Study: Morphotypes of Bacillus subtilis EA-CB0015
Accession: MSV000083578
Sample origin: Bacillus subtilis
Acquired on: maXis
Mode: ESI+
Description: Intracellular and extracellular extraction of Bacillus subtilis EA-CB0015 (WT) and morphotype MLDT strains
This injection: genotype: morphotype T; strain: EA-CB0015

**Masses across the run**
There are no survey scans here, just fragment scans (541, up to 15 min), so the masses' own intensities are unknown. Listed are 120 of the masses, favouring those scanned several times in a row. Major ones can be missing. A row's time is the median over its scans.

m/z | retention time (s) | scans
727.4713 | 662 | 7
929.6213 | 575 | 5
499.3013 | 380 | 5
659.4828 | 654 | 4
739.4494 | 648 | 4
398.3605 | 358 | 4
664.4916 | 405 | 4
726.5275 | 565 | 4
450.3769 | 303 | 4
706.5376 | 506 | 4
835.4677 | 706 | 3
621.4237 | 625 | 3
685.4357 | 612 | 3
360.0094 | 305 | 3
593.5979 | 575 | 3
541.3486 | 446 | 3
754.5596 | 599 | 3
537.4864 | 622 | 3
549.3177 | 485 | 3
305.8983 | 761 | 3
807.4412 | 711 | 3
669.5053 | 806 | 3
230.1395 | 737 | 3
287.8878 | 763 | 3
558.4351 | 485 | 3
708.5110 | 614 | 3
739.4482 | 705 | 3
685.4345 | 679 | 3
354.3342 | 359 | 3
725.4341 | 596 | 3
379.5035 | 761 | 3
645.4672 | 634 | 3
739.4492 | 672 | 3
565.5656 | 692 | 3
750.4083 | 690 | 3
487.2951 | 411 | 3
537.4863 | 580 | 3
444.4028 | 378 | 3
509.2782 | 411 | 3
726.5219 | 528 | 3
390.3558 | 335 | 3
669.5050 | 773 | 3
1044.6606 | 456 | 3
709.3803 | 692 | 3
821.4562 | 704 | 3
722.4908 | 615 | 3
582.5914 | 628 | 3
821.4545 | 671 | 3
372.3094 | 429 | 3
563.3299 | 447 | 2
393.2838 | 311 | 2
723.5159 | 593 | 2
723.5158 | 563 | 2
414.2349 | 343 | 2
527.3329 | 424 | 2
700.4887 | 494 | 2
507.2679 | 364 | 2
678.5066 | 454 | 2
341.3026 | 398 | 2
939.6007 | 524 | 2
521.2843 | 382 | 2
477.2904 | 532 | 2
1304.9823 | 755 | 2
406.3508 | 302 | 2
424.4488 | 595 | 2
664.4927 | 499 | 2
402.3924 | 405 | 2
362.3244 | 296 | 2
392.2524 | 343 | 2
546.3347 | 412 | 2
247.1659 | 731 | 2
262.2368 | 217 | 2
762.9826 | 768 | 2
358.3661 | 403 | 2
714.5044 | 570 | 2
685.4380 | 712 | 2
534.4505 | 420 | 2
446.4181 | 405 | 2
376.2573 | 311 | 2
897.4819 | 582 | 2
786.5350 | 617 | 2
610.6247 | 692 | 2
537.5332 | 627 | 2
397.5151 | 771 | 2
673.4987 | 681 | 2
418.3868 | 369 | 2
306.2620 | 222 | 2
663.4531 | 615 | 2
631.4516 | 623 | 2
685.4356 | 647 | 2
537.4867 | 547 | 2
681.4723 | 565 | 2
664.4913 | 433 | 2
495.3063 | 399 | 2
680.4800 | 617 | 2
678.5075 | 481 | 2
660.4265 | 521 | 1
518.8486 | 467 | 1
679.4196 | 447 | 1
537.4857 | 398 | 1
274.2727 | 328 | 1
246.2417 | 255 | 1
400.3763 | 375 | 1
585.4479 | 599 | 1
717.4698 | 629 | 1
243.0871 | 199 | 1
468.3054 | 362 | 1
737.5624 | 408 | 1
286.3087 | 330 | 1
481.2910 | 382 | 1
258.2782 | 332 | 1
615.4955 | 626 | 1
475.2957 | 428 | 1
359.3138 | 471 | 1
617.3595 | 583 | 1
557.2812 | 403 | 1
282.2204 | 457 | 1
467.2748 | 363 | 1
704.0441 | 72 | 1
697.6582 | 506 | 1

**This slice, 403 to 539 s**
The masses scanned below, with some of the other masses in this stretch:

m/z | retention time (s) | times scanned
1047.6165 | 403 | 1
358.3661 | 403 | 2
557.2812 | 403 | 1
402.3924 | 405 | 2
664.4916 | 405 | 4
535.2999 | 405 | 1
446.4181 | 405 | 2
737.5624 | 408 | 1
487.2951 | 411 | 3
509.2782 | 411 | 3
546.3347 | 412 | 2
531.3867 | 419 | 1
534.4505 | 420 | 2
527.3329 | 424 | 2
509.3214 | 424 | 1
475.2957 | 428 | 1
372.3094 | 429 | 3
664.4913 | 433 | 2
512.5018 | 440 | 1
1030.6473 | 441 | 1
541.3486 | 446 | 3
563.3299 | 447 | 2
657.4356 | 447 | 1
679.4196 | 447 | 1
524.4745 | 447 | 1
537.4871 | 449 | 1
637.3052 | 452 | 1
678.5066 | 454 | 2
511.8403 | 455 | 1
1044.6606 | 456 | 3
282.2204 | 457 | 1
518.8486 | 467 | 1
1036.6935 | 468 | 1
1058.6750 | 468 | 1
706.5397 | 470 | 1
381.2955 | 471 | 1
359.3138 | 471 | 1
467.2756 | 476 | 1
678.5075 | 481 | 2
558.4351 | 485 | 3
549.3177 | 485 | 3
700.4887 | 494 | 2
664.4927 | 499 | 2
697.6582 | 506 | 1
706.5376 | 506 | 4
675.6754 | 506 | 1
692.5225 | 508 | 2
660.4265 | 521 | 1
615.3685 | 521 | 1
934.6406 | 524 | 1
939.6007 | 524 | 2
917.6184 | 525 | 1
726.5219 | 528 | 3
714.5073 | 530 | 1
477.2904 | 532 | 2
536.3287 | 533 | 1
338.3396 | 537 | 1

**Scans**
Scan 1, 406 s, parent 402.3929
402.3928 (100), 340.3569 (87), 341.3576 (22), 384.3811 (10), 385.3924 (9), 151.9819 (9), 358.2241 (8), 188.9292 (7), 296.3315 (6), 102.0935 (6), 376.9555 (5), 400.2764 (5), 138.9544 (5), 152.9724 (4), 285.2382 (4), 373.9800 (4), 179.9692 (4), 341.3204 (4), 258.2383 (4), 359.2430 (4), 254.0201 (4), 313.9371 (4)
Candidate ion formulas, none certain: C24H52NO3+, score 0.24.

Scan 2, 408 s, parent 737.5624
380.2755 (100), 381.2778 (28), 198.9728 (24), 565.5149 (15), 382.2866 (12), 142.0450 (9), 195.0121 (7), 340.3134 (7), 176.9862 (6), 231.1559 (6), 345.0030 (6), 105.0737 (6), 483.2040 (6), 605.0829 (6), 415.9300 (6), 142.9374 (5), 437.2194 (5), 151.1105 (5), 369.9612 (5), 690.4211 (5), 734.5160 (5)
Ion formula probably C40H78N2NaO8+. Another ion of the same compound would help confirm this.
Peak assignments: 151.1105 C8H16NaO+ | 380.2755 C20H39NNaO4+

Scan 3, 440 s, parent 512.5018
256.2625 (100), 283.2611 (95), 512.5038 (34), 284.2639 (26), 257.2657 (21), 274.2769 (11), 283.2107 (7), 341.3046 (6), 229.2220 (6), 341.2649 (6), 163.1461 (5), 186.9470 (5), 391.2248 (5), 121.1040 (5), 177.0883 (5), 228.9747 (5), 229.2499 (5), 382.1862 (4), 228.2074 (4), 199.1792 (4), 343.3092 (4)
The ion is C32H66NO3+. A better scan would help confirm this.

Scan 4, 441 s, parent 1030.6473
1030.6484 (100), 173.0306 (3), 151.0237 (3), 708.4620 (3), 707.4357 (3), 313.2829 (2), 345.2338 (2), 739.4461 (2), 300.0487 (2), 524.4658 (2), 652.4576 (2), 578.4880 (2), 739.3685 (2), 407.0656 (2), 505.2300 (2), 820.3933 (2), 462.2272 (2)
[M+Na]+ of C51H89N7O13; probably Surfactin A, CC(C)CCCCCCCC1CC(=O)NC(CCC(=O)O)C(=O)NC(CC(C)C)C(=O)NC(CC(C)C)C(=O)NC(C(C)C)C(=O)NC(CC(=O)O)C(=O)NC(CC(C)C)C(=O)NC(CC(C)C)C(=O)O1 or a near isomer. A better scan would help confirm this.
Peak assignments: 739.3685 C39H56NaO12+ | 1030.6484 precursor
Chance of each structure for C51H89N7O13 [M+Na]+: Surfactin A, CC(C)CCCCCCCC1CC(=O)NC(CCC(=O)O)C(=O)NC(CC(C)C)C(=O)NC(CC(C)C)C(=O)NC(C(C)C)C(=O)NC(CC(=O)O)C(=O)NC(CC(C)C)C(=O)NC(CC(C)C)C(=O)O1 0.31 | CCC(C)CCCCCCC1CC(=O)NC(CCC(=O)O)C(=O)NC(CC(C)C)C(=O)NC(CC(C)C)C(=O)NC(C(C)C)C(=O)NC(CC(=O)O)C(=O)NC(CC(C)C)C(=O)NC(CC(C)C)C(=O)O1 0.07 | Gageostatin C, CCC(C)CC(C)CCCC=CC(=O)NC(CCC(=O)O)C(=O)NC(CC(C)C)C(=O)NC(CC(C)C)C(=O)NC(C(=O)NC(CC(=O)O)C(=O)NC(CC(C)C)C(=O)NC(CC(C)C)C(=O)O)C(C)C 0.03 | none of these 0.59

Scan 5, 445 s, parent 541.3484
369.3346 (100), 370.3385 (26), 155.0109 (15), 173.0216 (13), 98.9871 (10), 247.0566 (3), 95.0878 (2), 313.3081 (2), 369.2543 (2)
A weak lead: LPG 20:0, C26H53O9P, [M+H]+.
Peak assignments: 155.0109 C3H8O5P+ | 173.0216 C3H10O6P+ | 369.3346 C23H45O3+ loss of C3H9O6P

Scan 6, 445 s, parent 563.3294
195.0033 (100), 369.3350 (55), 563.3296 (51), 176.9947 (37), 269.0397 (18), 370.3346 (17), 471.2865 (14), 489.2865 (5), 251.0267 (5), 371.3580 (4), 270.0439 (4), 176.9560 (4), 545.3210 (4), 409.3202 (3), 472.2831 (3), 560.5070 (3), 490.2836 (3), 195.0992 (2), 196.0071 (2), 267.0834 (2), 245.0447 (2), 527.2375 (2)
Elutes with scan 5, and together they fit one molecule, C26H53O9P, as [M+H]+ there and [M+Na]+ here. A weak lead: LPG 20:0, C26H53O9P, [M+Na]+.
Peak assignments: 195.0033 C3H9NaO6P+ | 369.3350 C23H45O3+ loss of C3H8NaO6P | 563.3296 precursor

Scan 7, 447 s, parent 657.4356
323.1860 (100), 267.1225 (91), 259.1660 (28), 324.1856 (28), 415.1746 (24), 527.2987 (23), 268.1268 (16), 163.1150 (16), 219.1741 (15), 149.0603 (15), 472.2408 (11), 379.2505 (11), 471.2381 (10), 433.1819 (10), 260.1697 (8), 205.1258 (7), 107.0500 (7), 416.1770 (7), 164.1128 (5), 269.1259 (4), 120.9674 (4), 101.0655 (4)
[M+H]+ of C39H60O8; best candidate, uncertain: CC(C)(C)c1cc(CCC(=O)OCC(CO)(CO)COC(=O)CCc2cc(C(C)(C)C)c(O)c(C(C)(C)C)c2)cc(C(C)(C)C)c1O. Likely class: Benzene and substituted derivatives.
Peak assignments: 107.0500 C7H7O+ | 149.0603 C9H9O2+ | 219.1741 C15H23O+ | 267.1225 C14H19O5+ | 323.1860 C18H27O5+ | 379.2505 C22H35O5+ | 415.1746 C23H27O7+ | 471.2381 C27H35O7+ loss of C12H26O | 527.2987 C31H43O7+ loss of C8H18O
Chance of each structure for C39H60O8 [M+H]+: CC(C)(C)c1cc(CCC(=O)OCC(CO)(CO)COC(=O)CCc2cc(C(C)(C)C)c(O)c(C(C)(C)C)c2)cc(C(C)(C)C)c1O 0.63 | CC(C)(C)c1cc(CCC(=O)OCC(C)(COC(=O)CCc2cc(C(C)(C)C)c(O)c(C(C)(C)C)c2)C(O)O)cc(C(C)(C)C)c1O 0.07 | none of these 0.30

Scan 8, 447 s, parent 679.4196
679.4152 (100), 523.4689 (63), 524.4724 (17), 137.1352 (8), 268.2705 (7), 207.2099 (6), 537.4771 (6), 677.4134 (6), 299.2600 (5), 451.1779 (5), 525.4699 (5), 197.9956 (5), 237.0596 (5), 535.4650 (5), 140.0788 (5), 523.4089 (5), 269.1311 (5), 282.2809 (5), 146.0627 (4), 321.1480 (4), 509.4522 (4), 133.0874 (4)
Elutes with scan 7, and together they fit one molecule, C39H60O8, as [M+H]+ there and [M+Na]+ here. So this ion is probably C39H60NaO8+.

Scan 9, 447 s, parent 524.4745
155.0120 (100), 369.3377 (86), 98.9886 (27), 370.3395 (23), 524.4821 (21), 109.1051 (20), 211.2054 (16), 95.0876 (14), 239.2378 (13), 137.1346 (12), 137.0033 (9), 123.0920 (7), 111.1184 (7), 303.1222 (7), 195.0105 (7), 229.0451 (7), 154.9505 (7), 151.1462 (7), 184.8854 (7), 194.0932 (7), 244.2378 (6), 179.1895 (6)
By mass alone: 123.0920 C7H11N2+, 111.1184 C8H15+.

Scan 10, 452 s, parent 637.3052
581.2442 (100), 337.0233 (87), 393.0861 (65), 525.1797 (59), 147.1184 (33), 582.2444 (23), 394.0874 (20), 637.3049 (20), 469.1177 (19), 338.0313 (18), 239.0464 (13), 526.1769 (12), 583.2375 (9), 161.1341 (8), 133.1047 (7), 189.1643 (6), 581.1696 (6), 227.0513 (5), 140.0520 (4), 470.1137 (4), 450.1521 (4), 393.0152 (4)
Ion formula probably C33H51O8P2+.
Peak assignments: 147.1184 C11H15+ | 161.1341 C12H17+ | 189.1643 C14H21+ | 393.0861 C15H23O8P2+ | 469.1177 C21H27O8P2+ loss of C12H24 | 525.1797 C25H35O8P2+ loss of C8H16 | 581.2442 C29H43O8P2+ loss of C4H8 | 637.3049 precursor
Chance of each structure for C33H50O8P2 [M+H]+: CC(C)(C)c1ccc(OP2(=O)OCC3(CO2)COP(=O)(Oc2ccc(C(C)(C)C)cc2C(C)(C)C)OC3)c(C(C)(C)C)c1 0.47 | none of these 0.53

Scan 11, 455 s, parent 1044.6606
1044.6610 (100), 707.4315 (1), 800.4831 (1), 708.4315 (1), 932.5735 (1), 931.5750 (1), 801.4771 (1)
[M+Na]+ of C52H91N7O13; probably Surfactin B, CC(C)CCCCCCCCC1CC(=O)NC(CCC(=O)O)C(=O)NC(CC(C)C)C(=O)NC(CC(C)C)C(=O)NC(C(C)C)C(=O)NC(CC(=O)O)C(=O)NC(CC(C)C)C(=O)NC(CC(C)C)C(=O)O1 or a near isomer. Likely class: Peptidomimetics. A better scan would help confirm this.
Chance of each structure for C52H91N7O13 [M+Na]+: Surfactin B, CC(C)CCCCCCCCC1CC(=O)NC(CCC(=O)O)C(=O)NC(CC(C)C)C(=O)NC(CC(C)C)C(=O)NC(C(C)C)C(=O)NC(CC(=O)O)C(=O)NC(CC(C)C)C(=O)NC(CC(C)C)C(=O)O1 0.42 | Surfactin, CCCCCCCCCCCC1CC(=O)NC(CCC(=O)O)C(=O)NC(CC(C)C)C(=O)NC(CC(C)C)C(=O)NC(C(C)C)C(=O)NC(CC(=O)O)C(=O)NC(CC(C)C)C(=O)NC(CC(C)C)C(=O)O1 0.04 | none of these 0.54

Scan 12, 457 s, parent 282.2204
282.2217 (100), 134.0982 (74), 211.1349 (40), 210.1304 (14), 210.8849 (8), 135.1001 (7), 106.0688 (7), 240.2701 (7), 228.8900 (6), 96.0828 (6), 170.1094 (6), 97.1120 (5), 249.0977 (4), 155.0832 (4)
Ion C20H28N+, likely [M+H]+ of C20H27N; structure open. A better scan would help confirm this.
Peak assignments: 134.0982 C9H12N+ loss of C11H16 | 282.2217 precursor
Chance of each structure for C20H27N [M+H]+: N-phenyl-4-(2,4,4-trimethylpentan-2-yl)aniline, CC(C)(C)CC(C)(C)c1ccc(Nc2ccccc2)cc1 0.29 | DBDPA, CC(C)(C)c1ccc(Nc2ccc(C(C)(C)C)cc2)cc1 0.03 | none of these 0.68

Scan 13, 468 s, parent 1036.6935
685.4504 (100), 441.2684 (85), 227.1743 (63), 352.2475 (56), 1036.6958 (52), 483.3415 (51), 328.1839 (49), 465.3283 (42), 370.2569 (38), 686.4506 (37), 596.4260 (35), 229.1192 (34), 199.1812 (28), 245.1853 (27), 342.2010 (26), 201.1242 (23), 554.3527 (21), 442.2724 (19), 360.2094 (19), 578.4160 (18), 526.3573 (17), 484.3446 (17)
Ion C53H94N7O13+, likely [M+H]+ of C53H93N7O13; structure open.
Peak assignments: 199.1812 C11H23N2O+ | 201.1242 C9H17N2O3+ | 1036.6958 precursor
Chance of each structure for C53H93N7O13 [M+H]+: Surfactin C, CC(C)CCCCCCCCCC1CC(O)=NC(CCC(=O)O)C(O)=NC(CC(C)C)C(O)=NC(CC(C)C)C(O)=NC(C(C)C)C(O)=NC(CC(=O)O)C(O)=NC(CC(C)C)C(O)=NC(CC(C)C)C(=O)O1 0.11 | CCCCCCCCCCCCC1CC(=O)NC(CCC(=O)O)C(=O)NC(CC(C)C)C(=O)NC(CC(C)C)C(=O)NC(C(C)C)C(=O)NC(CC(=O)O)C(=O)NC(CC(C)C)C(=O)NC(CC(C)C)C(=O)O1 0.11 | CCC(C)CCCCCCCCC1CC(O)=NC(CCC(=O)O)C(O)=NC(CC(C)C)C(O)=NC(CC(C)C)C(O)=NC(C(C)C)C(O)=NC(CC(=O)O)C(O)=NC(CC(C)C)C(O)=NC(CC(C)C)C(=O)O1 0.06 | CC(C)CCCCCCCCCCC1OC(=O)C(CC(C)C)NC(=O)C(CC(C)C)NC(=O)C(CC(=O)O)NC(=O)C(C(C)C)NC(=O)C(CC(C)C)NC(=O)C(CC(C)C)NC(=O)C(CCC(=O)O)NC1=O 0.04 | none of these 0.68

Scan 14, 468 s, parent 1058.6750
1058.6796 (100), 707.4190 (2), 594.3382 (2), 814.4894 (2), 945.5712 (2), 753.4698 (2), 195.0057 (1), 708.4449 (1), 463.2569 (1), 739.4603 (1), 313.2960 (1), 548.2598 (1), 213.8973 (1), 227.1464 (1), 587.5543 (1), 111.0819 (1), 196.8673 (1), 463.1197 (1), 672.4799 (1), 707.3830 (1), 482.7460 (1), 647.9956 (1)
Appears at about the same time as scan 13, and the two masses fit one molecule, C53H93N7O13, as [M+H]+ there and [M+Na]+ here. [M+Na]+ of C53H93N7O13; probably Surfactin C, CC(C)CCCCCCCCCC1CC(O)=NC(CCC(=O)O)C(O)=NC(CC(C)C)C(O)=NC(CC(C)C)C(O)=NC(C(C)C)C(O)=NC(CC(=O)O)C(O)=NC(CC(C)C)C(O)=NC(CC(C)C)C(=O)O1 or a near isomer. Likely class: Peptidomimetics. A better scan would help confirm this.
Peak assignments: 111.0819 C7H11O+ | 313.2960 C17H37N4O+ | 1058.6796 precursor

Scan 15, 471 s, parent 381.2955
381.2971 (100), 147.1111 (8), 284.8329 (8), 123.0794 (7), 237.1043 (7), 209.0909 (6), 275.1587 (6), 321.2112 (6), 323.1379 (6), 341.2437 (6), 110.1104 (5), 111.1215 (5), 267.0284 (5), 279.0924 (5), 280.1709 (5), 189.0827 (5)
The ion is C21H42NaO4+. Another ion of the same compound would help confirm this.

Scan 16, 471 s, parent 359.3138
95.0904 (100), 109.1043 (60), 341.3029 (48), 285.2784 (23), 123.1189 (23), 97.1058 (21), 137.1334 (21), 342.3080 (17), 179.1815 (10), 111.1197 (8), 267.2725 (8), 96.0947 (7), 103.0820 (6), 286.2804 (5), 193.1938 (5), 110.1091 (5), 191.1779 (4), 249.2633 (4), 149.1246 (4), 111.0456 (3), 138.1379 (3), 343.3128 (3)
The ion is C21H43O4+. A better scan would help confirm this. Much of the strong signal is not assigned to this ion.

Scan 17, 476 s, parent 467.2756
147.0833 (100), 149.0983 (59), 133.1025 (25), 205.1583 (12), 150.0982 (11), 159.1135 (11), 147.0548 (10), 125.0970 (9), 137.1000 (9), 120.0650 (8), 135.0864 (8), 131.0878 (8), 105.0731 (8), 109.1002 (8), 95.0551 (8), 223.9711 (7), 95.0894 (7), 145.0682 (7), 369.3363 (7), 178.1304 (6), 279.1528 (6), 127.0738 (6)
Ion formula probably C29H39O5+. A better scan would help confirm this. Much of the strong signal is not assigned to this ion.

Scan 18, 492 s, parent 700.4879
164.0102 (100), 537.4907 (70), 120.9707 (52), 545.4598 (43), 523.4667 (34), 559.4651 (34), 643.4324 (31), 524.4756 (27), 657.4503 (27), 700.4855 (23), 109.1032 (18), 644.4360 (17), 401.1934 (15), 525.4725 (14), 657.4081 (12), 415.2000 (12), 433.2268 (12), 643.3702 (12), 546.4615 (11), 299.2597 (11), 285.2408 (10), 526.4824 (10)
Probably PE 31:0, C36H72NO8P, as [M+Na]+.
Peak assignments: 285.2408 C17H33O3+ | 299.2597 C18H35O3+ | 526.4824 C32H64NO4+ loss of C4H8NaO4P | 643.4324 C33H65NaO8P+ loss of C3H7N | 657.4503 C34H67NaO8P+ loss of C2H5N | 700.4855 precursor

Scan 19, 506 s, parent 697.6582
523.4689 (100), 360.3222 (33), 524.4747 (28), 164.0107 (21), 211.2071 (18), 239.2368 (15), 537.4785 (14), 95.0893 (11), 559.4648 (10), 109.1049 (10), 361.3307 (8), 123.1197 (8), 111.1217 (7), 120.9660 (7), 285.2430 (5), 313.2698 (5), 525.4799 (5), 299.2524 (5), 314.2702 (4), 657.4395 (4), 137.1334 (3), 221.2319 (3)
The ion is C44H86N2NaO2+. A better scan would help confirm this.

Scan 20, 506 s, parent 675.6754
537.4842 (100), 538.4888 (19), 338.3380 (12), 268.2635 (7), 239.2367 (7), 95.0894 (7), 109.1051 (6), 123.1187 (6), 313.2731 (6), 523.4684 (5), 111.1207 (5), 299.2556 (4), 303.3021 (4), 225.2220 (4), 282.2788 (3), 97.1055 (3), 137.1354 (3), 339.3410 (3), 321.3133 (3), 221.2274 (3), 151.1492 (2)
The ion is C44H87N2O2+. A better scan would help confirm this. Much of the strong signal is not assigned to this ion.

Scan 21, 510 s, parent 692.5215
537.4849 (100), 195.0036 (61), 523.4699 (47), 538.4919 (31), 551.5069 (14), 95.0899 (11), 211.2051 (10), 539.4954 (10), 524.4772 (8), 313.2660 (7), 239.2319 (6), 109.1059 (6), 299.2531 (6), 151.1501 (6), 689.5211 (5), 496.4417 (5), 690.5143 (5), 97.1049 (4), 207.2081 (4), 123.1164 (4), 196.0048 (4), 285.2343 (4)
Ion formula probably C37H75NO8P+.
Peak assignments: 211.2051 C14H27O+ | 551.5069 C35H67O4+ loss of C2H8NO4P

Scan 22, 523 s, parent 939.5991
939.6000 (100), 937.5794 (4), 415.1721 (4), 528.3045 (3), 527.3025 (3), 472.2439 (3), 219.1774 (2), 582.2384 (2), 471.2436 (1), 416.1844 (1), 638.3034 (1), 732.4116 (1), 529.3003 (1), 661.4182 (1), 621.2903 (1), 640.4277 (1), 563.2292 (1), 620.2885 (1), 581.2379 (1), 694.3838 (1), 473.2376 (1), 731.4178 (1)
Ion formula probably C56H84NaO10+. Another ion of the same compound would help confirm this.

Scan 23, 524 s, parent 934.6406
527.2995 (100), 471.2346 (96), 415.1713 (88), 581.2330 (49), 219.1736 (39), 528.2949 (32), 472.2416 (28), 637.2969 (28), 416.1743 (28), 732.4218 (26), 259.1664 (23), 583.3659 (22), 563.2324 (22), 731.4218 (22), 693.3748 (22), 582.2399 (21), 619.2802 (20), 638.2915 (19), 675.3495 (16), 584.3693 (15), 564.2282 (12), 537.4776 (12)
Ion formula probably C56H88NO10+. A better scan would help confirm this.
Peak assignments: 219.1736 C15H23O+ | 415.1713 C30H23O2+ | 471.2346 C34H31O2+ | 527.2995 C31H43O7+ | 528.2949 C30H42NO7+ | 582.2399 C31H36NO10+ | 583.3659 C35H51O7+ | 637.2969 C36H45O10+

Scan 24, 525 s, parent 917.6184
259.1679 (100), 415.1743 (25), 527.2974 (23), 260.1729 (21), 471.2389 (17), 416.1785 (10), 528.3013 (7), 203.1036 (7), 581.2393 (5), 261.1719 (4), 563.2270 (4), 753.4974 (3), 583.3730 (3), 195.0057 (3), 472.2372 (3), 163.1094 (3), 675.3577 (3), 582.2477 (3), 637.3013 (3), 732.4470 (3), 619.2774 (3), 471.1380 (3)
Likely CC(C)(C)c1cc(CCC(=O)OCC(CO)(COC(=O)CCc2cc(C(C)(C)C)c(O)c(C(C)(C)C)c2)COC(=O)CCc2cc(C(C)(C)C)c(O)c(C(C)(C)C)c2)cc(C(C)(C)C)c1O (C56H84O10, [M+H]+).
Peak assignments: 259.1679 C17H23O2+ | 415.1743 C23H27O7+ | 471.2389 C27H35O7+ | 527.2974 C31H43O7+ | 581.2393 C32H37O10+
Chance of each structure for C56H84O10 [M+H]+: CC(C)(C)c1cc(CCC(=O)OCC(CO)(COC(=O)CCc2cc(C(C)(C)C)c(O)c(C(C)(C)C)c2)COC(=O)CCc2cc(C(C)(C)C)c(O)c(C(C)(C)C)c2)cc(C(C)(C)C)c1O 0.71 | none of these 0.29

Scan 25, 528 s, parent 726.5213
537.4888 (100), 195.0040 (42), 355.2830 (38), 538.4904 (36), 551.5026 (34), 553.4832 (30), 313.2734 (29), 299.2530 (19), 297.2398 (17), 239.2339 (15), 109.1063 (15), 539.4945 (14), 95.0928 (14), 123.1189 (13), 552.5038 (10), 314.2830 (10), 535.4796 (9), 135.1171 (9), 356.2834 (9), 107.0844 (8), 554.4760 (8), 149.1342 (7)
Ion formula probably C37H77NO10P+. Another ion of the same compound would help confirm this.
Peak assignments: 107.0844 C8H11+ | 135.1171 C10H15+ | 149.1342 C11H17+ | 313.2734 C19H37O3+ | 355.2830 C21H39O4+ | 356.2834 C20H38NO4+ | 537.4888 C34H65O4+ | 551.5026 C35H67O4+ | 553.4832 C34H65O5+ | 554.4760 C33H64NO5+

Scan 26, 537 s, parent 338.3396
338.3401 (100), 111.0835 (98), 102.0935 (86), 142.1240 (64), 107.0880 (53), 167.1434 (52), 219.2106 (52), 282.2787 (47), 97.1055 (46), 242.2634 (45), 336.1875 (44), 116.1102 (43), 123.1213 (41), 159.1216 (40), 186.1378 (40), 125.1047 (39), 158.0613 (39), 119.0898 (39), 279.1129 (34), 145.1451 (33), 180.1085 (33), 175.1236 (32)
Ion formula probably C22H44NO+. A better scan would help confirm this. Much of the strong signal is not assigned to this ion.

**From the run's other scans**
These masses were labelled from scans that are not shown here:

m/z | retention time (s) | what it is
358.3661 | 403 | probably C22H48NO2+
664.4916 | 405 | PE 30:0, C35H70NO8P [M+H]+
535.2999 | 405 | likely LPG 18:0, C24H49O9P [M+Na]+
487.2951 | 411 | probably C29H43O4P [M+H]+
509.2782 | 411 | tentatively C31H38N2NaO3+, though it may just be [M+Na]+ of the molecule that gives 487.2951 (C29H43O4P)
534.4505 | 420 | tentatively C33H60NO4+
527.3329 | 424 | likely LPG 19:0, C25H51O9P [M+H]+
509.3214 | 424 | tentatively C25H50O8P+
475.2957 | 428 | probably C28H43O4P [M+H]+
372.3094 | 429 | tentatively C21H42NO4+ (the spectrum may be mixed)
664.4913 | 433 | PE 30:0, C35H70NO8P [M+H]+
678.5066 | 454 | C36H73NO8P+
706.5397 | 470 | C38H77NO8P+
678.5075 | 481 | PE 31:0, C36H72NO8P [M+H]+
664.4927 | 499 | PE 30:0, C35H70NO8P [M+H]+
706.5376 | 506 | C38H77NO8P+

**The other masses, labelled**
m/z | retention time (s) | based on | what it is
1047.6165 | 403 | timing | probably [2M+Na]+ of the molecule that gives 535.2999 (likely LPG 18:0)
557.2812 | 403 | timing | probably [M+2Na-H]+ of the molecule that gives 535.2999 (likely LPG 18:0)
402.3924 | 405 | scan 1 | unlabelled
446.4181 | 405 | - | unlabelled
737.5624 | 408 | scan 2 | tentatively C40H78N2NaO8+
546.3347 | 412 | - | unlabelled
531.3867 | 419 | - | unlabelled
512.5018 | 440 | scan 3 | probably C32H66NO3+
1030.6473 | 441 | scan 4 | likely Surfactin A or an isomer, C51H89N7O13 [M+Na]+
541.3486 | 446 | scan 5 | tentatively LPG 20:0, C26H53O9P [M+H]+
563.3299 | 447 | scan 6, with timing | probably [M+Na]+ of the molecule that gives 541.3486 (tentatively LPG 20:0)
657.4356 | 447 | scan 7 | tentatively CC(C)(C)c1cc(CCC(=O)OCC(CO)(CO)COC(=O)CCc2cc(C(C)(C)C)c(O)c(C(C)(C)C)c2)cc(C(C)(C)C)c1O, C39H60O8 [M+H]+, usually a lab contaminant
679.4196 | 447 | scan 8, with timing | probably [M+Na]+ of the molecule that gives 657.4356 (C39H60O8), usually a lab contaminant
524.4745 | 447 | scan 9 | unlabelled
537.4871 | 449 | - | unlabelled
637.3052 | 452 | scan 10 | tentatively C33H51O8P2+
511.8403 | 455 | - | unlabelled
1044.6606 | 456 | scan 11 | likely Surfactin B or an isomer, C52H91N7O13 [M+Na]+
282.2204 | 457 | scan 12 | probably C20H27N [M+H]+
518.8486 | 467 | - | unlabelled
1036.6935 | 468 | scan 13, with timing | probably [M+H]+ of the molecule that gives 1058.6750 (likely Surfactin C or an isomer)
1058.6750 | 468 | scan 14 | likely Surfactin C or an isomer, C53H93N7O13 [M+Na]+
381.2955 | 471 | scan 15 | probably C21H42NaO4+
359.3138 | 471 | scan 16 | probably C21H43O4+ (the spectrum may be mixed)
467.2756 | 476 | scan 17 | tentatively C29H39O5+ (the spectrum may be mixed)
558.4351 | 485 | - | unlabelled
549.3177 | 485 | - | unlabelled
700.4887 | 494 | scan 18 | likely PE 31:0, C36H72NO8P [M+Na]+
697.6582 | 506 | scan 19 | probably C44H86N2NaO2+
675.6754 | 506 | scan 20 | probably C44H87N2O2+ (the spectrum may be mixed)
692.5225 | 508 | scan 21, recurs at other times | tentatively C37H75NO8P+ (perhaps background, or a peak's tail)
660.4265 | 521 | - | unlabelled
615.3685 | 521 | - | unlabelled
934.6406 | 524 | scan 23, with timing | probably [M+NH4]+ of the molecule that gives 917.6184 (C56H84O10), usually a lab contaminant
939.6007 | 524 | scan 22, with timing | probably [M+Na]+ of the molecule that gives 917.6184 (C56H84O10), usually a lab contaminant
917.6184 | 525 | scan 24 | likely CC(C)(C)c1cc(CCC(=O)OCC(CO)(COC(=O)CCc2cc(C(C)(C)C)c(O)c(C(C)(C)C)c2)COC(=O)CCc2cc(C(C)(C)C)c(O)c(C(C)(C)C)c2)cc(C(C)(C)C)c1O, C56H84O10 [M+H]+, usually a lab contaminant
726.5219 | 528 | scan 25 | tentatively C37H77NO10P+
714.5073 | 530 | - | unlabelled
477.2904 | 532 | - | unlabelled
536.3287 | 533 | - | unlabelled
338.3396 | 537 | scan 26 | tentatively C22H44NO+ (the spectrum may be mixed)

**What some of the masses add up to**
- At 405 s, 3 masses probably come from one molecule, likely LPG 18:0 (C24H49O9P): 535.2999 [M+Na]+, 557.2812 [M+2Na-H]+ and 1047.6165 [2M+Na]+.
- At 446 s, 2 masses probably come from one molecule, tentatively LPG 20:0 (C26H53O9P): 541.3486 [M+H]+ and 563.3299 [M+Na]+.
- At 447 s, 2 masses probably come from one molecule, tentatively CC(C)(C)c1cc(CCC(=O)OCC(CO)(CO)COC(=O)CCc2cc(C(C)(C)C)c(O)c(C(C)(C)C)c2)cc(C(C)(C)C)c1O (C39H60O8), usually a lab contaminant: 657.4356 [M+H]+ and 679.4196 [M+Na]+.
- At 468 s, 2 masses probably come from one molecule, likely Surfactin C or an isomer (C53H93N7O13): 1058.6750 [M+Na]+ and 1036.6935 [M+H]+.
- At 525 s, 3 masses probably come from one molecule, likely CC(C)(C)c1cc(CCC(=O)OCC(CO)(COC(=O)CCc2cc(C(C)(C)C)c(O)c(C(C)(C)C)c2)COC(=O)CCc2cc(C(C)(C)C)c(O)c(C(C)(C)C)c2)cc(C(C)(C)C)c1O (C56H84O10), usually a lab contaminant: 917.6184 [M+H]+, 939.6007 [M+Na]+ and 934.6406 [M+NH4]+.